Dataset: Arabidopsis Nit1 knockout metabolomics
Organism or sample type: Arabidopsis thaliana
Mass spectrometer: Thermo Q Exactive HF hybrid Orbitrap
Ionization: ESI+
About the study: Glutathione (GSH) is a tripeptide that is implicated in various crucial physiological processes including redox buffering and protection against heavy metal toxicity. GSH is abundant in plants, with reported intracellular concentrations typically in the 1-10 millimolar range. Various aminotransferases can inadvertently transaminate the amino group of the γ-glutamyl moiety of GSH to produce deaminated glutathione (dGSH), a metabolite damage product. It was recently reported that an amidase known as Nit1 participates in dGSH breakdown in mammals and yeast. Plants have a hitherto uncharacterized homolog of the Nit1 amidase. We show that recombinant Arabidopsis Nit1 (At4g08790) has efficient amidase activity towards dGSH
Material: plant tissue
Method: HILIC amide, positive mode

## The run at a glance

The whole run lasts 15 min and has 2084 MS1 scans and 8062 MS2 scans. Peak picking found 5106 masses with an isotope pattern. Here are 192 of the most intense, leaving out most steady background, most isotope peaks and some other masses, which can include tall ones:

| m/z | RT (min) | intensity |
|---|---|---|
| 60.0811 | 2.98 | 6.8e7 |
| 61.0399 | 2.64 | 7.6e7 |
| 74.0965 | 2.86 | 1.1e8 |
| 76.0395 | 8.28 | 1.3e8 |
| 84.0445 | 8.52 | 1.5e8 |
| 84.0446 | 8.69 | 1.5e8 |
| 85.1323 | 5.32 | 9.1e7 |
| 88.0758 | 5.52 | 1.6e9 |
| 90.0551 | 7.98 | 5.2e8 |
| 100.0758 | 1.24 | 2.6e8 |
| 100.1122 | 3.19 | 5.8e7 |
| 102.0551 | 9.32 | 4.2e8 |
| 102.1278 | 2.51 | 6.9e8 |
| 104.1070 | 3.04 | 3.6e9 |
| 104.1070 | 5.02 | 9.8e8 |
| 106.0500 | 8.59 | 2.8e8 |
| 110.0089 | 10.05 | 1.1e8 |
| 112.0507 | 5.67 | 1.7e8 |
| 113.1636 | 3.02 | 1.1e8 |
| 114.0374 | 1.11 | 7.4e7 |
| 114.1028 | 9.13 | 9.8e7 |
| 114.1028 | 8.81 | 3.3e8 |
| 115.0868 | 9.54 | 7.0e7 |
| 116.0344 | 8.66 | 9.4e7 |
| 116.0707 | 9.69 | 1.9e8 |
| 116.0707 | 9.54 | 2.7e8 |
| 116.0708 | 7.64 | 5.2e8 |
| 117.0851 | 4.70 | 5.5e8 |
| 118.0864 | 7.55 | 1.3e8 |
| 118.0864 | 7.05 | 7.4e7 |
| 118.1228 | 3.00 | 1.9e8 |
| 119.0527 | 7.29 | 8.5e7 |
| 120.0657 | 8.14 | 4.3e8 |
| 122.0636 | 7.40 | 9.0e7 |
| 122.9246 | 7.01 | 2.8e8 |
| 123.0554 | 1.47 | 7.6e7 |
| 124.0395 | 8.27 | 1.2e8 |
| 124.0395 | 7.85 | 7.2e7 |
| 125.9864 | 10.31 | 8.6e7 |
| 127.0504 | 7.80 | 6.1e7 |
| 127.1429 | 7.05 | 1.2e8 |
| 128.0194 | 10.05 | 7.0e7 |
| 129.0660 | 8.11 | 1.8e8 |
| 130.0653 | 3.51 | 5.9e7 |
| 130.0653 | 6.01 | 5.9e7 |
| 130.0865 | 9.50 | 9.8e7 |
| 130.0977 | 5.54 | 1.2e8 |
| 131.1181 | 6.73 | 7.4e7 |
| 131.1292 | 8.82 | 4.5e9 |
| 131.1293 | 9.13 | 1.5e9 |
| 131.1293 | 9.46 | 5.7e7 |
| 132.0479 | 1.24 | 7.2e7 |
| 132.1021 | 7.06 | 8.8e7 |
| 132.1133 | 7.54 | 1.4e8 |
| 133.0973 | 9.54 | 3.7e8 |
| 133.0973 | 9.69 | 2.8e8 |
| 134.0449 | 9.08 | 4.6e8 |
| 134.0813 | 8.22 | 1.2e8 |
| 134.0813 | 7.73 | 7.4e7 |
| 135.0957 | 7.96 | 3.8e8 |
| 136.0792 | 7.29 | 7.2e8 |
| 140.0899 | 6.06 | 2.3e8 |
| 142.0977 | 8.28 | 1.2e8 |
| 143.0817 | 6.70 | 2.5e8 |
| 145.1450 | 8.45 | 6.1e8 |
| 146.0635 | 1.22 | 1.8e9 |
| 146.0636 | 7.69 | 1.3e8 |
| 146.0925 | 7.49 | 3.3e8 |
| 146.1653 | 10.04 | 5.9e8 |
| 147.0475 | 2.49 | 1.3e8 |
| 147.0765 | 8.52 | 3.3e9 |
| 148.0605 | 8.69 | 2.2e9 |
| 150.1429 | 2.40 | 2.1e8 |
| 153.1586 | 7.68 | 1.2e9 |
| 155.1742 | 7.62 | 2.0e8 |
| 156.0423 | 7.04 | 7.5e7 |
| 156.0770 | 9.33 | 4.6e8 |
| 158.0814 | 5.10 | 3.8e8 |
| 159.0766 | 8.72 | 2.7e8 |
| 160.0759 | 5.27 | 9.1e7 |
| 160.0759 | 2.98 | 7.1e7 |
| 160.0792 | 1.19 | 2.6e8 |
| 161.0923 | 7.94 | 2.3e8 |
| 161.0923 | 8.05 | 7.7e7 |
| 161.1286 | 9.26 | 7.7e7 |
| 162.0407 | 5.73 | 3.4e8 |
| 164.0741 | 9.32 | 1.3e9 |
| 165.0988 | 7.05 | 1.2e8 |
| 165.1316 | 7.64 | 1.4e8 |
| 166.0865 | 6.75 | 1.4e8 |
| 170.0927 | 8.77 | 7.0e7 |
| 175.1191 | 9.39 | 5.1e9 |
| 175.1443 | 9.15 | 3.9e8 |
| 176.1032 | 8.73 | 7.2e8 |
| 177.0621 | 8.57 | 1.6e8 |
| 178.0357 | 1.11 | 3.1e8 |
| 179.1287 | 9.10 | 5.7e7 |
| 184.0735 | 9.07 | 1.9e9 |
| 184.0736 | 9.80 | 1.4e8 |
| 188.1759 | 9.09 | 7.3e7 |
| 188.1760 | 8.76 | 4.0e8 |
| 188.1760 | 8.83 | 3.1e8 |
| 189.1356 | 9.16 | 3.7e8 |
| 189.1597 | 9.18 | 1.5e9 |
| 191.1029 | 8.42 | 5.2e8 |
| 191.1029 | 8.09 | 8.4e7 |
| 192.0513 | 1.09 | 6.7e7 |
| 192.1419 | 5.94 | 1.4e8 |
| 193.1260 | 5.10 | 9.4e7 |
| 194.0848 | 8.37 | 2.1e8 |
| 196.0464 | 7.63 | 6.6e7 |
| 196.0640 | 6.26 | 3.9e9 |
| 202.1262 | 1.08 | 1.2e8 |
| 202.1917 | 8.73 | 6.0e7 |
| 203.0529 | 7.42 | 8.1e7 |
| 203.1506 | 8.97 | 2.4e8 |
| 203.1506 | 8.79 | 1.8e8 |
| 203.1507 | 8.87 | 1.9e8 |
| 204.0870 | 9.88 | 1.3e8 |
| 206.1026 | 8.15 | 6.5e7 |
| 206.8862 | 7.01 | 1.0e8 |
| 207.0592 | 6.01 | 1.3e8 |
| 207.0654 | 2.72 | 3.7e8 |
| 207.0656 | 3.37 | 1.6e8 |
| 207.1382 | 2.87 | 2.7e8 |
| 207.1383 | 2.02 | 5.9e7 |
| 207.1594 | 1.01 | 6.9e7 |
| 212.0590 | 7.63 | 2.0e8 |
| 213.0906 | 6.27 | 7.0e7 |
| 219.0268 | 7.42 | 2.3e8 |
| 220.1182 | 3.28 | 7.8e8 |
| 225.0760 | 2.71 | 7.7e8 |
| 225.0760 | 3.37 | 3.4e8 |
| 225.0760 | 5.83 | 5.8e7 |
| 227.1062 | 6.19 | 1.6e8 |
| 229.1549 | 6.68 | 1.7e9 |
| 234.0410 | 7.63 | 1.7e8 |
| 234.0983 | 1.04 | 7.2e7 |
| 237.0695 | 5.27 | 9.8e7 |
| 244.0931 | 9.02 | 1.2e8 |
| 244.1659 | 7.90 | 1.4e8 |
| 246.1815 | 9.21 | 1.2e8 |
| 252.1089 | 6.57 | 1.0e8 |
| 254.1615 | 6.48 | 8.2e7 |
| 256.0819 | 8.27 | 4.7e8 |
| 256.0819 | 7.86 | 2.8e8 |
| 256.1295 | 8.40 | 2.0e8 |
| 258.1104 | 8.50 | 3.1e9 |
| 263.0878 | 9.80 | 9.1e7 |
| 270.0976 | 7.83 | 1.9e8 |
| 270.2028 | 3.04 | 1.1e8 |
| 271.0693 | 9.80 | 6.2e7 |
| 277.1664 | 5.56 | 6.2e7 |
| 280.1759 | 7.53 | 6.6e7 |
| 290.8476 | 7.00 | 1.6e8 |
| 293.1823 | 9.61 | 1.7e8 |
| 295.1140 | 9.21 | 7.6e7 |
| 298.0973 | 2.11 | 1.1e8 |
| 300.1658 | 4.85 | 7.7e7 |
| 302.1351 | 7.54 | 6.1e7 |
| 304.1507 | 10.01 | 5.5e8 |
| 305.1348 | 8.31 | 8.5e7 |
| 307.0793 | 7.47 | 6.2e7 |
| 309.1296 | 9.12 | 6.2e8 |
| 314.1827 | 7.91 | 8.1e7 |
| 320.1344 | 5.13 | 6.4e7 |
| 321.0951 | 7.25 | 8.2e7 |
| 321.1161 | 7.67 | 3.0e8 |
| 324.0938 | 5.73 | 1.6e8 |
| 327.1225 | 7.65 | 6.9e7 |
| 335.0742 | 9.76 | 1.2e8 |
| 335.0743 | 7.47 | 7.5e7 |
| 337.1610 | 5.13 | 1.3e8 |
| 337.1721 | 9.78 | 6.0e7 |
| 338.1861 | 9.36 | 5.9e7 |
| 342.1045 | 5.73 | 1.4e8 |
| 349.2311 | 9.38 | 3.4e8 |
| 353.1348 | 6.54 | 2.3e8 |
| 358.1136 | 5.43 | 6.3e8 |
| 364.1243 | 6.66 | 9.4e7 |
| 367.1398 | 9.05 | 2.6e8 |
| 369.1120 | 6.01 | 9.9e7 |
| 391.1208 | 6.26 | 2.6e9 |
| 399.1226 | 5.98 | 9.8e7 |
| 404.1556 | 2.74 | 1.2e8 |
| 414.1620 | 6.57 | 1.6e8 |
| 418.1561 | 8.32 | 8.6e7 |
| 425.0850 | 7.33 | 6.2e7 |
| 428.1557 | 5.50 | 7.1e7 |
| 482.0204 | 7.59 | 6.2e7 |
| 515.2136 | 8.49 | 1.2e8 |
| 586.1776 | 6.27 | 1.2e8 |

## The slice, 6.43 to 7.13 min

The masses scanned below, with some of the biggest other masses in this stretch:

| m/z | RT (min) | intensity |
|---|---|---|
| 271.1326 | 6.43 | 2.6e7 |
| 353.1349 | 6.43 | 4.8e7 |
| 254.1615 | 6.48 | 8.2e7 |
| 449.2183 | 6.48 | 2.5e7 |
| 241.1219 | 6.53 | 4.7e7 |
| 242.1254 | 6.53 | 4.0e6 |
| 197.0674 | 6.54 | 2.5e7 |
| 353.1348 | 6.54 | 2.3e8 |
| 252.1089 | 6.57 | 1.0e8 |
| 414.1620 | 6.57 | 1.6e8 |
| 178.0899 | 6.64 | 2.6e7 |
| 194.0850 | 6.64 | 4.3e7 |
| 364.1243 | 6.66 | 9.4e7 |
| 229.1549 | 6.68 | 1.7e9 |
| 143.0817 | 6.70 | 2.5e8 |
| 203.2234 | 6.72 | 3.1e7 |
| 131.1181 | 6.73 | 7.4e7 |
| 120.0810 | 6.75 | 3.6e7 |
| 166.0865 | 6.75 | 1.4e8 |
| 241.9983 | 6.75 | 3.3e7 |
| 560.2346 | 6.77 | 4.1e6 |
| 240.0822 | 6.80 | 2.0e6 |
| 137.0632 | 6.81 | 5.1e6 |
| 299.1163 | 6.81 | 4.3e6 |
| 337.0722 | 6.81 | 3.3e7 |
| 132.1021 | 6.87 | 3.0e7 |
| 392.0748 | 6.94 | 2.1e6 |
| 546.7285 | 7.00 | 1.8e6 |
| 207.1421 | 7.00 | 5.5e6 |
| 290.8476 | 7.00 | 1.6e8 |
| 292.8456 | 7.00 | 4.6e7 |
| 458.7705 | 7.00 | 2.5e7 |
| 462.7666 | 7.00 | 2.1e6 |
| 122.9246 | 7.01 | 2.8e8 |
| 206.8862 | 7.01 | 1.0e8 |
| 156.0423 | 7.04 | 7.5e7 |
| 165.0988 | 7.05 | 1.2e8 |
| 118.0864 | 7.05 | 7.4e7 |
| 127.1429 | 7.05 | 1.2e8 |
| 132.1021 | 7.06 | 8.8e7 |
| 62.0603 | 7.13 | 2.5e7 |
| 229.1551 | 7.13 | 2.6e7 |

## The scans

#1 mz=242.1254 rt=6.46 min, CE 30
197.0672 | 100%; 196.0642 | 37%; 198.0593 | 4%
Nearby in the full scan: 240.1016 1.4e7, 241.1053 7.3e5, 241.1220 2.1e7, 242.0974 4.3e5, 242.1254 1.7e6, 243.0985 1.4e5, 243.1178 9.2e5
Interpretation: Ion formula C8H21N2O4S+; adduct and structure open. The selected precursor is its M+1 isotope peak.

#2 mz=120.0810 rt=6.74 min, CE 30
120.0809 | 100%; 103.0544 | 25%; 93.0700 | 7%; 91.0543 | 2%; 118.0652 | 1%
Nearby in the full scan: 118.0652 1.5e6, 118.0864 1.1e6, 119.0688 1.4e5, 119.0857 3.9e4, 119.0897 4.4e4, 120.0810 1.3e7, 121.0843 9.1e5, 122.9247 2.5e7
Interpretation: Ion formula C8H10N+; adduct and structure open. May be an in-source fragment. Estimated probability 1.00.
Peak assignments: 91.0543 = C7H7+ (loss of CH3N) | 93.0700 = C7H9+ (loss of HCN) | 103.0544 = C8H7+ (loss of NH3) | 120.0809 = precursor

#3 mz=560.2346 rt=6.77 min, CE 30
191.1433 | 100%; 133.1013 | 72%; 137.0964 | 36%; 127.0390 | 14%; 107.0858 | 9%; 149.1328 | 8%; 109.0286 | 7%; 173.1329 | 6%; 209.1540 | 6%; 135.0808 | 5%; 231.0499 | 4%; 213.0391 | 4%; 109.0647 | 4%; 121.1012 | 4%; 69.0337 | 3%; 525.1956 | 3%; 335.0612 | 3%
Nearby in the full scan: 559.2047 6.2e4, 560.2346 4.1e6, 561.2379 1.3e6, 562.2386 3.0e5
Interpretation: Ion C25H38NO13+, likely [M+NH4]+ of C25H34O13; structure open. Estimated probability 0.99.
Peak assignments: 107.0858 = C8H11+ | 109.0286 = C6H5O2+ | 109.0647 = C7H9O+ | 127.0390 = C6H7O3+ | 133.1013 = C10H13+ | 135.0808 = C9H11O+ | 137.0964 = C9H13O+ | 149.1328 = C11H17+ | 173.1329 = C13H17+ | 191.1433 = C13H19O+ | 209.1540 = C13H21O2+ | 213.0391 = C9H9O6+ | 231.0499 = C9H11O7+
Chance of each structure for C25H34O13 [M+NH4]+: CC1=CC(=O)CC(C)(C)C1C=CC(C)OC1OC(COC(=O)CC(=O)O)C(O)C(OC(=O)CC(=O)O)C1O (in silico) (11%) | something else (89%)

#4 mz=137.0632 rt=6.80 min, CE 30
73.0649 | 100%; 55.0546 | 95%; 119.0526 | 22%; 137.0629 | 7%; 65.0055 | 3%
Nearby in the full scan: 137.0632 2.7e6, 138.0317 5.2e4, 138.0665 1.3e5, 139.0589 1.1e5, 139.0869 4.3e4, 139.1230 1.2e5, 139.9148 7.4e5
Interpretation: Ion formula C5H13O2S+; adduct and structure open. Estimated probability 1.00.
Peak assignments: 55.0546 = C4H7+ | 73.0649 = C4H9O+ (loss of CH4OS) | 119.0526 = C5H11OS+ (loss of H2O) | 137.0629 = precursor

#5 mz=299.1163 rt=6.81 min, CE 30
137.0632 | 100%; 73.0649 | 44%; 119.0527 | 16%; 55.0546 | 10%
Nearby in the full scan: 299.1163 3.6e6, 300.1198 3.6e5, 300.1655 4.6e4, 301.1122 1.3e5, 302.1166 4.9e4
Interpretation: Ion C11H23O7S+, likely [M+H]+ of C11H22O7S; structure open. Estimated probability 0.97.
Peak assignments: 55.0546 = C4H7+ | 73.0649 = C4H9O+ | 119.0527 = C5H11OS+ (loss of C6H12O6) | 137.0632 = C5H13O2S+ (loss of C6H10O5)

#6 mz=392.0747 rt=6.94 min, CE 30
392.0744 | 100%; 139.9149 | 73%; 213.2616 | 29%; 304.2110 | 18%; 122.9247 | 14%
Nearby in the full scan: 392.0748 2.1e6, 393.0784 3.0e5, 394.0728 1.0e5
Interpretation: Ion formula C16H19KNO8+; adduct and structure open. Another ion of the same compound would help confirm this. Much of the strong signal is not assigned to this ion.

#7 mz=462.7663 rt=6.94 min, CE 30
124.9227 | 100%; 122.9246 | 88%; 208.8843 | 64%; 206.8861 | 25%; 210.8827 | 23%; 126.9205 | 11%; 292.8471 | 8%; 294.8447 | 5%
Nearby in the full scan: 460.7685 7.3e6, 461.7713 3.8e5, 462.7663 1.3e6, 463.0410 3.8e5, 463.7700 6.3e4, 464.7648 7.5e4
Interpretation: Reads as inorganic or metal-containing ion. Estimated probability 0.80.

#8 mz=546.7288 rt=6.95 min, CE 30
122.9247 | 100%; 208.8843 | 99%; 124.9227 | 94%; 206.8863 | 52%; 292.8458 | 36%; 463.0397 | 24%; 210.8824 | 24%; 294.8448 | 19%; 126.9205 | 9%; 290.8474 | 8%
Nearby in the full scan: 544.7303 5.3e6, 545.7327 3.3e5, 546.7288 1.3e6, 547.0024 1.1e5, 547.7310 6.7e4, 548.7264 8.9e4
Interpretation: Reads as inorganic or metal-containing ion. Estimated probability 0.80.

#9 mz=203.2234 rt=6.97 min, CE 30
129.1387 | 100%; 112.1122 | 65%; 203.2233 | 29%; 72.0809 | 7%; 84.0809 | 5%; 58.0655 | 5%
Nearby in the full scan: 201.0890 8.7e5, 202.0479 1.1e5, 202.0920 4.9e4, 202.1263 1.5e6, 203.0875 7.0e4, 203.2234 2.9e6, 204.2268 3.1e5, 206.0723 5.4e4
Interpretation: Ion C10H27N4+, likely [M+H]+ of C10H26N4; structure open. Estimated probability 1.00. Likely class: Organonitrogen compounds.
Peak assignments: 58.0655 = C3H8N+ (loss of C7H19N3) | 72.0809 = C4H10N+ (loss of C6H17N3) | 84.0809 = C5H10N+ | 129.1387 = C7H17N2+ (loss of C3H10N2) | 203.2233 = precursor

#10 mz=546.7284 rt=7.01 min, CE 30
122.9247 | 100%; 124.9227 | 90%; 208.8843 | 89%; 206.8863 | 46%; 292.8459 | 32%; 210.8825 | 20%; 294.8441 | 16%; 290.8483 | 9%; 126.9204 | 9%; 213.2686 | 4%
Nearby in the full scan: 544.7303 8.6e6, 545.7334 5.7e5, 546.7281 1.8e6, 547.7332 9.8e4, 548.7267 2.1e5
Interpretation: Reads as inorganic or metal-containing ion. Estimated probability 0.80.

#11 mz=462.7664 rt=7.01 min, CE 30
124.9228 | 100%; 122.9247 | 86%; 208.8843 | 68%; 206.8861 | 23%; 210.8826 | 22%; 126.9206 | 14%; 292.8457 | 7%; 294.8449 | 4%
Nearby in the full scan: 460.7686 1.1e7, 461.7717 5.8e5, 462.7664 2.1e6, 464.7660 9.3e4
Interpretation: Reads as inorganic or metal-containing ion. Estimated probability 0.80.

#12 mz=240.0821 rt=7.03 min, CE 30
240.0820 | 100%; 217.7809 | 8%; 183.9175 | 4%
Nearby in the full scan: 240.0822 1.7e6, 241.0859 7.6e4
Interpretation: Ion formula C10H19KNOS+; adduct and structure open. Another ion of the same compound would help confirm this.

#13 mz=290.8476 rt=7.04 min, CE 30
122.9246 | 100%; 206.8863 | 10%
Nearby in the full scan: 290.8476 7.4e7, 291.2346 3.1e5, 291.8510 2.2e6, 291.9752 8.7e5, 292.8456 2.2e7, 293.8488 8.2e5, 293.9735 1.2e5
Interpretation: Reads as inorganic or metal-containing ion. A better scan would help confirm this. Estimated probability 0.78.

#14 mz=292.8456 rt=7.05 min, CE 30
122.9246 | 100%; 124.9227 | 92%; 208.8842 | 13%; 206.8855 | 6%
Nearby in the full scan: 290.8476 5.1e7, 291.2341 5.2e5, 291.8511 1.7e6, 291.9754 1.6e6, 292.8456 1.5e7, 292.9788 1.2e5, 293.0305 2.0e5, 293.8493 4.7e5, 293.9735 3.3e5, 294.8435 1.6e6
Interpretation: Reads as inorganic or metal-containing ion. Estimated probability 0.80.

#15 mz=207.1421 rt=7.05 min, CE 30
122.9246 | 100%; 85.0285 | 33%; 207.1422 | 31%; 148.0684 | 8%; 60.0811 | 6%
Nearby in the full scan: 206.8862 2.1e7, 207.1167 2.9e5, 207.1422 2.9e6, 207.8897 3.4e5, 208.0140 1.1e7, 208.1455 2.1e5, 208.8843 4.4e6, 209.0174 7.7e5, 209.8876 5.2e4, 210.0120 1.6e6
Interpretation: No annotation. The spectrum may be mixed.

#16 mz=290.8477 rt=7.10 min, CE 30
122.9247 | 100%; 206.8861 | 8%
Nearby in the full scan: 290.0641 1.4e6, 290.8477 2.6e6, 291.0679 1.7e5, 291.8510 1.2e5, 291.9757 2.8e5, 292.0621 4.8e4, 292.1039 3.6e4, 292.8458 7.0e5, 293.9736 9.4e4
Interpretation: Reads as inorganic or metal-containing ion. A better scan would help confirm this. Estimated probability 0.78.

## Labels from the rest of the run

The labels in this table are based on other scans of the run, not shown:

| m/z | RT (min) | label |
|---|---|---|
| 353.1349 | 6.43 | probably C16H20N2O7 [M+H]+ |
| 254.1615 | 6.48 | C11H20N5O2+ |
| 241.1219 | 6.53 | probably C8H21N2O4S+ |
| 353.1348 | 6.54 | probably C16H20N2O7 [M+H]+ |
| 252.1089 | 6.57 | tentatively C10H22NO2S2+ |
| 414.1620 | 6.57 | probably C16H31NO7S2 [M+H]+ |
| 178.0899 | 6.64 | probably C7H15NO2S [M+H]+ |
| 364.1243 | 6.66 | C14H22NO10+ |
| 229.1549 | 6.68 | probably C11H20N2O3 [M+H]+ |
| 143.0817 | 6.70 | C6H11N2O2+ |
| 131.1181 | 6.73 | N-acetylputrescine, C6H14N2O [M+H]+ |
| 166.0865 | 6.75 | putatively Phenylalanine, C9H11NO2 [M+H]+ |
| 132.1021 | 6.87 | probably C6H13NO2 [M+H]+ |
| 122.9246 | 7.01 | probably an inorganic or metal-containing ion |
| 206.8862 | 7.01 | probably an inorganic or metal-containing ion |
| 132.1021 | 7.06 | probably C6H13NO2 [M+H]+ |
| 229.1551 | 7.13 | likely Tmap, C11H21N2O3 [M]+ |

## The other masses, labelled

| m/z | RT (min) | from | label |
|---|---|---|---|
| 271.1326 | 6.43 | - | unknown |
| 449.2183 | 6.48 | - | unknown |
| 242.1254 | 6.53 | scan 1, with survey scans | probably an isotope peak of 241.1219 |
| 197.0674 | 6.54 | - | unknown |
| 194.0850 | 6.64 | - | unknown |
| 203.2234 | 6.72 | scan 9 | probably C10H26N4 [M+H]+ |
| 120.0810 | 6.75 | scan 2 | C8H10N+ |
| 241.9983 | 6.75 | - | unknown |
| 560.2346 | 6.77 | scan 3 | probably C25H34O13 [M+NH4]+ |
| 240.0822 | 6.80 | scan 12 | probably C10H19KNOS+ |
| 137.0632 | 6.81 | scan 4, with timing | C5H13O2S+, probably an in-source fragment of the molecule that gives 299.1163 (C11H22O7S) |
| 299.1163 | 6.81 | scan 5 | probably C11H22O7S [M+H]+ |
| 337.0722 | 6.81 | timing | probably [M+K]+ of the molecule that gives 299.1163 (C11H22O7S) |
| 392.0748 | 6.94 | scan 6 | probably C16H19KNO8+ (the spectrum may be mixed) |
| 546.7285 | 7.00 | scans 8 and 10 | probably an inorganic or metal-containing ion |
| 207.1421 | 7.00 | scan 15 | unknown |
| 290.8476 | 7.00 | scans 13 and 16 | probably an inorganic or metal-containing ion |
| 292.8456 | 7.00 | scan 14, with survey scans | probably an isotope peak of 290.8476 |
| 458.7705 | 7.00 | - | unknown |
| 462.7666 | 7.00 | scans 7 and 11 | probably an inorganic or metal-containing ion |
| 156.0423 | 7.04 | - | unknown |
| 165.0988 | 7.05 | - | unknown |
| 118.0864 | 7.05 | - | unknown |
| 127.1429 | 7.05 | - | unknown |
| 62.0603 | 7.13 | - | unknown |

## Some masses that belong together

- At 6.81 min, 3 masses probably come from one molecule, C11H22O7S: 299.1163 [M+H]+, 337.0722 [M+K]+ and 137.0632 fragment.